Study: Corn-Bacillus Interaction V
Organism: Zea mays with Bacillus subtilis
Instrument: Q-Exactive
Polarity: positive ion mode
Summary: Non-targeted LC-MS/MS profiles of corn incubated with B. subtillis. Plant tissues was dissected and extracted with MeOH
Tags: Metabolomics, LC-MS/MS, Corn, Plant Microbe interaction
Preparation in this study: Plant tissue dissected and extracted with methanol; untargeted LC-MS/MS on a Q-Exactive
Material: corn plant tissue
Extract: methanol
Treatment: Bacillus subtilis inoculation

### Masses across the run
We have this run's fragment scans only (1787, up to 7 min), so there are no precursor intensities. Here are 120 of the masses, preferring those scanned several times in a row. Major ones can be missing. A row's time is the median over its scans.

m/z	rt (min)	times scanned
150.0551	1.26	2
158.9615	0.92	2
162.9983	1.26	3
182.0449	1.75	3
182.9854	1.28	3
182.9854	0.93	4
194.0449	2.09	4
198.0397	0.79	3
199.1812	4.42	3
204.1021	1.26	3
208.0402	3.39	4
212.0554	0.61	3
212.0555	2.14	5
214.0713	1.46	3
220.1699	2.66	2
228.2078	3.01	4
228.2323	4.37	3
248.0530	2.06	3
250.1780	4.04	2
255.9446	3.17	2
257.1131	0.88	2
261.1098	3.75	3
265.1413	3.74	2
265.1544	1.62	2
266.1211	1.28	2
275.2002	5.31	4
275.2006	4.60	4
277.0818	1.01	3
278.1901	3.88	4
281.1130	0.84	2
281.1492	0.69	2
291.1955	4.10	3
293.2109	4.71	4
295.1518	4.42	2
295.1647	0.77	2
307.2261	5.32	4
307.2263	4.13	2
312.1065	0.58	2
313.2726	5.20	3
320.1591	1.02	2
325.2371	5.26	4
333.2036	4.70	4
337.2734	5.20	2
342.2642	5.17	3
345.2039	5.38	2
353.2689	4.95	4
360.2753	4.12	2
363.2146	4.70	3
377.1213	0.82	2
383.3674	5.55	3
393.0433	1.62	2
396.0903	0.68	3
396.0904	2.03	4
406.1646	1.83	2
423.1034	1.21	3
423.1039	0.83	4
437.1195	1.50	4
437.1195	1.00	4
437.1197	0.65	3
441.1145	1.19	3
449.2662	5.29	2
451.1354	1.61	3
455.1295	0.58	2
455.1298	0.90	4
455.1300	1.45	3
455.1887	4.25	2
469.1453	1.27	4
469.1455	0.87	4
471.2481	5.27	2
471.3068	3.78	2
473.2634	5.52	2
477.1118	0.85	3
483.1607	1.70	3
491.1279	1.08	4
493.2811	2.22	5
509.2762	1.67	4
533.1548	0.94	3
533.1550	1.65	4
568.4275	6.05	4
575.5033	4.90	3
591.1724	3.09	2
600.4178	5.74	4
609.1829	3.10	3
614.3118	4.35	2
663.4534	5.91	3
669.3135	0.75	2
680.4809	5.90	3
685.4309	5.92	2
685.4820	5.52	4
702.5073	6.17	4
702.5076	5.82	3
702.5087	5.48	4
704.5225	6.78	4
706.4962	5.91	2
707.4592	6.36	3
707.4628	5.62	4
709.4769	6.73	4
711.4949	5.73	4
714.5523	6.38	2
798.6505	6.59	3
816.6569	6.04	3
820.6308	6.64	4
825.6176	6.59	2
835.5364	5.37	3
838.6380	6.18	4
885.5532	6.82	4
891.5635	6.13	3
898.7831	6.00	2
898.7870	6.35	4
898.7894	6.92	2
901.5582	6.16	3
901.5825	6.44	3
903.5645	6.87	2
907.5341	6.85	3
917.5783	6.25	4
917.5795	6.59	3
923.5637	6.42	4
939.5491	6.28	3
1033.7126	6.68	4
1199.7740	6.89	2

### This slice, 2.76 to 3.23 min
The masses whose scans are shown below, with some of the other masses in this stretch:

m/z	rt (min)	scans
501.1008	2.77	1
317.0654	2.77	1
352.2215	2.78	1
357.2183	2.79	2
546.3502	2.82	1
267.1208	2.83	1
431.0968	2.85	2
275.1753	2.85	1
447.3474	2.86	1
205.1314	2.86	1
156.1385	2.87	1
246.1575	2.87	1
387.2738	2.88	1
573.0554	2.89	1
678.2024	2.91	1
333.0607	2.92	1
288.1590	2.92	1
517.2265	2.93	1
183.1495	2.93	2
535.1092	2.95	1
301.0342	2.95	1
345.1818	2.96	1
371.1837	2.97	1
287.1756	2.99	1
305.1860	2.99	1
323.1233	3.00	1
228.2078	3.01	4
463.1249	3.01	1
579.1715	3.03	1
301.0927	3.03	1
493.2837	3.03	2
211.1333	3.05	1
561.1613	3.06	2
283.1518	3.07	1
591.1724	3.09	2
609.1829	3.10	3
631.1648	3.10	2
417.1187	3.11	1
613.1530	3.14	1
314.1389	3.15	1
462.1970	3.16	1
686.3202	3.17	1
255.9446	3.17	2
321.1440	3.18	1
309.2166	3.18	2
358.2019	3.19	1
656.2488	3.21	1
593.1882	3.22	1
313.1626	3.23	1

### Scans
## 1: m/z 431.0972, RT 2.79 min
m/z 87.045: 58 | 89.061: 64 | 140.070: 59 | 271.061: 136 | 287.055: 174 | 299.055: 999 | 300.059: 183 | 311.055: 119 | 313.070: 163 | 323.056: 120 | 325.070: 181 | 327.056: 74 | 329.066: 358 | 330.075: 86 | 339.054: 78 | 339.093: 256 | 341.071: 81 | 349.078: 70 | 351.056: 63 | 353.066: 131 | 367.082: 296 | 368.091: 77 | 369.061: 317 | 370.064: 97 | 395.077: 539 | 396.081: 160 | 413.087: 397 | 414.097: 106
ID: Ion C21H19O10+, likely [M+H]+ of C21H18O10; structure open. Likely class: Flavonoids.
Annotated peaks: 89.061 C4H9O2+; 271.061 C15H11O5+; 287.055 C15H11O6+; 299.055 C16H11O6+; 311.055 C17H11O6+; 313.070 C17H13O6+; 323.056 C18H11O6+; 325.070 C18H13O6+; 329.066 C17H13O7+; 353.066 C19H13O7+; 367.082 C20H15O7+; 369.061 C19H13O8+; 395.077 C21H15O8+; 413.087 C21H17O9+
Structure candidates for C21H18O10 [M+H]+, most likely first: 12% Derhamnosylmaysin, CC1OC(c2c(O)cc3oc(-c4ccc(O)c(O)c4)cc(=O)c3c2O)C(O)C(O)C1=O; 88% none of these

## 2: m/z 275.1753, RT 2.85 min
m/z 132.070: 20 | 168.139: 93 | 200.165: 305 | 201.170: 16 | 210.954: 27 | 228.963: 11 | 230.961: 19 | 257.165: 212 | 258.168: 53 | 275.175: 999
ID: Ion formula C16H23N2O2+; adduct and structure open.

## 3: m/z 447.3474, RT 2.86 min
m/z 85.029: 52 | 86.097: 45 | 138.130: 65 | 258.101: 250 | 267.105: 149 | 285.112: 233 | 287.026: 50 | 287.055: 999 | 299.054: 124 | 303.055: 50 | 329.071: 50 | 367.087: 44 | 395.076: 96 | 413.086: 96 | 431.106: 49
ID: Ion formula probably C28H47O4+. A better scan would help confirm this. Much of the strong signal is not assigned to this ion.

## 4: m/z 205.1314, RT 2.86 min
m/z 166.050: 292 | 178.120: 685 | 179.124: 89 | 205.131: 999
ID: Ion formula C10H18N2NaO+; adduct and structure open. A better scan would help confirm this.
Annotated peaks: 178.120 C9H17NNaO+; 205.131 C10H18N2NaO+ (precursor)

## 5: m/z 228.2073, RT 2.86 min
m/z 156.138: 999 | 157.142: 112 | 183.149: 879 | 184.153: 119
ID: Ion formula probably C12H26N3O+. A better scan would help confirm this.
Annotated peaks: 156.138 C9H18NO+; 183.149 C10H19N2O+

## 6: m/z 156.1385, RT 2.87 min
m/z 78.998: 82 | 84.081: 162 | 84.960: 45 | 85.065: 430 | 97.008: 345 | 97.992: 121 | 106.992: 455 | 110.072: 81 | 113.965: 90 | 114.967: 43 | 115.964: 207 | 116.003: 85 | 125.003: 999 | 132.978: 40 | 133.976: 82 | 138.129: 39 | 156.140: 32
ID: Ion formula C9H18NO+; adduct and structure open. Possibly formed in the source. Much of the strong signal is not assigned to this ion.

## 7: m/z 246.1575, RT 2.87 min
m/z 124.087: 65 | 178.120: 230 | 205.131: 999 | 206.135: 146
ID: Ion formula probably C12H21N3NaO+. This ion alone may not settle the call.
Annotated peaks: 124.087 C6H10N3+; 178.120 C9H17NNaO+; 205.131 C10H18N2NaO+

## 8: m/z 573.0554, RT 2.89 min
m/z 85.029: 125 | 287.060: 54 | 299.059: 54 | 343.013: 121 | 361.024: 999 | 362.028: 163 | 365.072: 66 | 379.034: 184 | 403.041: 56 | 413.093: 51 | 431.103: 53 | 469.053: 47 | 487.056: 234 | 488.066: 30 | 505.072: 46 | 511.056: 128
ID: Precursor loses C3H2O3 to 487.056. Fragments with one fitting formula: 85.029 C4H5O2+. Formula: undetermined. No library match.

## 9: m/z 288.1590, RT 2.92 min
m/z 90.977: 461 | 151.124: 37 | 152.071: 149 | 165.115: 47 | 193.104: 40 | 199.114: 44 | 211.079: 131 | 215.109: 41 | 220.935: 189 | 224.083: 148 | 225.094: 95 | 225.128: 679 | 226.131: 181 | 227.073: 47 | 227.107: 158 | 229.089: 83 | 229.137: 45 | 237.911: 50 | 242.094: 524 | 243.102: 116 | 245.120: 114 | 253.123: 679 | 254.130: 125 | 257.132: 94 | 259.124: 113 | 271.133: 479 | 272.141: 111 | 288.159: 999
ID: Ion formula probably C17H22NO3+.
Annotated peaks: 152.071 C8H10NO2+; 224.083 C15H12O2+•; 225.128 C16H17O+; 227.107 C15H15O2+; 242.094 C15H14O3+•; 243.102 C15H15O3+; 253.123 C17H17O2+; 254.130 C17H18O2+•; 271.133 C17H19O3+; 272.141 C17H20O3+•; 288.159 C17H22NO3+ (precursor)

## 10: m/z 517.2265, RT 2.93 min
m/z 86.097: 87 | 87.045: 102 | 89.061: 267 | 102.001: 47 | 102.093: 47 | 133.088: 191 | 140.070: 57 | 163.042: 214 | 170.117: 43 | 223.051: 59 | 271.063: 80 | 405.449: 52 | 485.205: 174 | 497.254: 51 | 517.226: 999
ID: Fragments with one fitting formula: 87.045 C4H7O2+, 86.097 C5H12N+. Commonly read as 86.097 (leucine or isoleucine immonium), though other structures fit. Formula: undetermined. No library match.

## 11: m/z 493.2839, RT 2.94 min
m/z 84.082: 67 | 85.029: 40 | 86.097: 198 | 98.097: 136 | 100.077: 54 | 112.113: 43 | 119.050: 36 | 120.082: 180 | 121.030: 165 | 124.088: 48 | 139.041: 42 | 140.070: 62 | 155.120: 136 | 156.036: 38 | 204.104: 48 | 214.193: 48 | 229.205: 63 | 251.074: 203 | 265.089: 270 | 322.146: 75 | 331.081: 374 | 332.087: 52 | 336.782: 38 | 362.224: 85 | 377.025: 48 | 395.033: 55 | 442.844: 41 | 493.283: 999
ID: Ion formula probably C28H37N4O4+. A better scan would help confirm this.
Annotated peaks: 84.082 C5H10N+; 85.029 C4H5O2+; 86.097 C5H12N+; 98.097 C6H12N+; 100.077 C5H10NO+; 112.113 C7H14N+; 119.050 C8H7O+; 124.088 C6H10N3+; 265.089 C20H11N+•; 362.224 C23H28N3O+; 493.283 C28H37N4O4+ (precursor)
Structure candidates for C28H36N4O4 [M+H]+, most likely first: 20% O=C1C2c3cc(ccc3OC2c2ccc(O)cc2)C2CC(O)=NCCCN1CCCCNCCCN2; 4% O=C1CC2NCCCCNCCCN(CCCN1)C(=O)C1c3cc2ccc3OC1c1ccc(O)cc1; 4% O=C1CC2NCCCNCCCCN(CCCN1)C(=O)C=Cc1ccc(O)c(c1)Oc1ccc2cc1; 3% O=C1CC2NCCCNCCCCN(CCCN1)C(=O)C1c3c(cccc32)OC1c1ccc(O)cc1; 69% none of these

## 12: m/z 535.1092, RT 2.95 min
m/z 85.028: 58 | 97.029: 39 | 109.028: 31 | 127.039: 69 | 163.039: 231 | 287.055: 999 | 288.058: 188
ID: Tentatively UNII-Y21Y84KXUM, O=C(O)CC(=O)OCC1OC(Oc2c(-c3ccc(O)cc3)oc3cc(O)cc(O)c3c2=O)C(O)C(O)C1O or a related isomer (C24H22O14, [M+H]+). Likely class: Flavonoids.
Annotated peaks: 85.028 C4H5O2+; 127.039 C6H7O3+; 163.039 C9H7O3+; 287.055 C15H11O6+

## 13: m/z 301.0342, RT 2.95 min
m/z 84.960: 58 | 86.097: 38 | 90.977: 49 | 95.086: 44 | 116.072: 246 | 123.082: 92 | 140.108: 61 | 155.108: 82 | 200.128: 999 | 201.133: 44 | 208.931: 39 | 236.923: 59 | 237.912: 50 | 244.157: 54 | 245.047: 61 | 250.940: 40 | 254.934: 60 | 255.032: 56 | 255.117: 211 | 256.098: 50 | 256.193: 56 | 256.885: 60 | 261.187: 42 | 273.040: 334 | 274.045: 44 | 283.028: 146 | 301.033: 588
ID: Ion formula probably C15H9O7+. Much of the strong signal is not assigned to this ion.

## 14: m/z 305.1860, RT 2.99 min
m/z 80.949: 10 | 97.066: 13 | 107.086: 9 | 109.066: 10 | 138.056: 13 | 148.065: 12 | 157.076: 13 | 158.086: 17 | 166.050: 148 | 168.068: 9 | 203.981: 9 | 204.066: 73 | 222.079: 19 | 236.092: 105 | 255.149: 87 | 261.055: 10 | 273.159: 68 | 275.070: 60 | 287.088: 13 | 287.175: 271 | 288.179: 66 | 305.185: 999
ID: Ion formula probably C17H25N2O3+. This ion alone may not settle the call.
Annotated peaks: 157.076 C10H9N2+; 166.050 C8H8NO3+; 204.066 C11H10NO3+; 255.149 C16H19N2O+; 273.159 C16H21N2O2+; 287.175 C17H23N2O2+; 305.185 C17H25N2O3+ (precursor)

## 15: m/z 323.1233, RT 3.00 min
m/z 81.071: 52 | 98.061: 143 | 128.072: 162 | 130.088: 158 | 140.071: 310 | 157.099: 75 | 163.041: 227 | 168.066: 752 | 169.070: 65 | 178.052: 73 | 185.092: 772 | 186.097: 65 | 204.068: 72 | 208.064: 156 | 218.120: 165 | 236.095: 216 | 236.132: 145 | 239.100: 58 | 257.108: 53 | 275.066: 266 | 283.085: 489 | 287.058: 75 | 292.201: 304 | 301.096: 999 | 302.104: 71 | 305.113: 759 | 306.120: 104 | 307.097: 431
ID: Precursor loses H2O to 305.113. Fragments with one fitting formula: 140.071 C7H10NO2+, 98.061 C5H8NO+, 81.071 C6H9+. Formula: undetermined. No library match.

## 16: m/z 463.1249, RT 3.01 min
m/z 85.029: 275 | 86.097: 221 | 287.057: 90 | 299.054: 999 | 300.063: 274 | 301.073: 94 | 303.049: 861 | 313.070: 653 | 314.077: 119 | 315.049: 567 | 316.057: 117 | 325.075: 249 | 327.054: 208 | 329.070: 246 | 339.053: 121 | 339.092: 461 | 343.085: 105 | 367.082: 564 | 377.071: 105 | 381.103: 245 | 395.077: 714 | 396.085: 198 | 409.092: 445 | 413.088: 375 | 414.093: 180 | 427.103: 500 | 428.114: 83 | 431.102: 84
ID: Precursor loses 2 H2O to 427.103, 3 H2O to 409.092. Fragments with one fitting formula: 86.097 C5H12N+, 85.029 C4H5O2+. Commonly read as 86.097 (leucine or isoleucine immonium), though other structures fit. Formula: undetermined. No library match.

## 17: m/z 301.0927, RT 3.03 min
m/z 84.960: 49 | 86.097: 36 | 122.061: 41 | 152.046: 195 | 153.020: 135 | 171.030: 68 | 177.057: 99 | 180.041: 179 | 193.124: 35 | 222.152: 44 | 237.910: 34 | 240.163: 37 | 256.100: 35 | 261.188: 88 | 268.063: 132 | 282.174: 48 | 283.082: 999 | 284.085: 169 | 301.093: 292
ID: Ion formula probably C14H13N4O4+.
Annotated peaks: 122.061 C7H8NO+; 152.046 C6H6N3O2+; 180.041 C7H6N3O3+; 283.082 C14H11N4O3+; 301.093 C14H13N4O4+ (precursor)

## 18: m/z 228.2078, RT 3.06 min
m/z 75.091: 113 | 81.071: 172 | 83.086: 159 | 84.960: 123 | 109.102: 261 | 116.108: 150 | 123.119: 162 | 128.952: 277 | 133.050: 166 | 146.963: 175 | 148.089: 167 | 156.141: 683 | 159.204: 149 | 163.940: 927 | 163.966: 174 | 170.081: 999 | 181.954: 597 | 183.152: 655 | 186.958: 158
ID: Ion formula probably C12H26N3O+. A better scan would help confirm this.

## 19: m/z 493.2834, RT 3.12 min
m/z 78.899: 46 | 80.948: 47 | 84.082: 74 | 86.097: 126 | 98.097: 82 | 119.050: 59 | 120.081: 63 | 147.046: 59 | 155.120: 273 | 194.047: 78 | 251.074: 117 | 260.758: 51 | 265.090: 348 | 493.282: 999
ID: Ion formula probably C28H37N4O4+. A better scan would help confirm this.

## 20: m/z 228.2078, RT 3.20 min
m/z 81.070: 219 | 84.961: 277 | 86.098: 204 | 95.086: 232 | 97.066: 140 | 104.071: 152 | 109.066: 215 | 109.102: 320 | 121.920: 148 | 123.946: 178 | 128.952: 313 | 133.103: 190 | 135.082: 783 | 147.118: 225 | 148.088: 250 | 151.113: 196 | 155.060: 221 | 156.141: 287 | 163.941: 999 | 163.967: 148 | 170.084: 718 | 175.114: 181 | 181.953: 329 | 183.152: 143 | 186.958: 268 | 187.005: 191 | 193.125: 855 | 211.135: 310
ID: Ion formula probably C12H26N3O+. The call may need more than this one scan.

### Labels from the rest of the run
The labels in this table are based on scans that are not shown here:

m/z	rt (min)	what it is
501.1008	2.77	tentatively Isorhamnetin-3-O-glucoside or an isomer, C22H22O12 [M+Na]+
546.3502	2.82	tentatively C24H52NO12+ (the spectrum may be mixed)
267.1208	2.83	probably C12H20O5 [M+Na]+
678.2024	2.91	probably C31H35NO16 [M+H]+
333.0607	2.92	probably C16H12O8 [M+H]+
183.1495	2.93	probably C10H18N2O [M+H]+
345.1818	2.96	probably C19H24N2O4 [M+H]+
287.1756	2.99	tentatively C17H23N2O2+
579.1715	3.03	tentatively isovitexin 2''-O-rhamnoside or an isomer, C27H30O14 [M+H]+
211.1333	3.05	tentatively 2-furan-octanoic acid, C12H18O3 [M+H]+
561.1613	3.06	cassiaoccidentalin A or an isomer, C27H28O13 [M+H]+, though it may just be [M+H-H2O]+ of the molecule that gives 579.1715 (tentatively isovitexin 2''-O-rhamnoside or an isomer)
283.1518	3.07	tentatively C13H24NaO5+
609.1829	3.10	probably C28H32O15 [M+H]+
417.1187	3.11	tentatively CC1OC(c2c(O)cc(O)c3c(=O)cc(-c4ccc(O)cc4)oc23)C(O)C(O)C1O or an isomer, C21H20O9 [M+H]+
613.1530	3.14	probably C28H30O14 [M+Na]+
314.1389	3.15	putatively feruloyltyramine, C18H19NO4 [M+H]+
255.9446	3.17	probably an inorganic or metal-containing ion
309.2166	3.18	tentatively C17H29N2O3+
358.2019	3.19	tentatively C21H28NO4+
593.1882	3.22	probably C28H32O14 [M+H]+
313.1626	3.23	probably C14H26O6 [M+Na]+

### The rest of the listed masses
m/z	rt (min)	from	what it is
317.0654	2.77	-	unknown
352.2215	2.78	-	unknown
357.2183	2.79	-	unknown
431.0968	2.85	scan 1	probably C21H18O10 [M+H]+
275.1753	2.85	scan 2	probably C16H23N2O2+
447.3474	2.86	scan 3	tentatively C28H47O4+ (the spectrum may be mixed)
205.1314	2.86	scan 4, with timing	probably [M+Na]+ of the molecule that gives 183.1495 (C10H18N2O)
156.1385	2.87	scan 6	probably C9H18NO+ (the spectrum may be mixed)
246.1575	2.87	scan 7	tentatively C12H21N3NaO+
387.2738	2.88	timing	probably [2M+Na]+ of the molecule that gives 183.1495 (C10H18N2O)
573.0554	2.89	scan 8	unknown
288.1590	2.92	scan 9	tentatively C17H22NO3+
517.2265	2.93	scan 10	unknown
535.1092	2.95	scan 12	tentatively UNII-Y21Y84KXUM or an isomer, C24H22O14 [M+H]+
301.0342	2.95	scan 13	tentatively C15H9O7+ (the spectrum may be mixed)
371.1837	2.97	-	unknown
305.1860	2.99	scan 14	tentatively C17H25N2O3+
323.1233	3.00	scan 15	unknown
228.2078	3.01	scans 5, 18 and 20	tentatively C12H26N3O+
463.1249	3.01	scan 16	unknown
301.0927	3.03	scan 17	tentatively C14H13N4O4+
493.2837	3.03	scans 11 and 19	tentatively C28H37N4O4+
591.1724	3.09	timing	probably [M+H-H2O]+ of the molecule that gives 609.1829 (C28H32O15)
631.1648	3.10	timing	probably [M+Na]+ of the molecule that gives 609.1829 (C28H32O15)
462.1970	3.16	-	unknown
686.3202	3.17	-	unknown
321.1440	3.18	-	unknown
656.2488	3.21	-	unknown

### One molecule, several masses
- At 2.93 min, 3 masses probably come from one molecule, C10H18N2O: 183.1495 [M+H]+, 205.1314 [M+Na]+ and 387.2738 [2M+Na]+.
- At 3.10 min, 3 masses probably come from one molecule, C28H32O15: 609.1829 [M+H]+, 631.1648 [M+Na]+ and 591.1724 [M+H-H2O]+.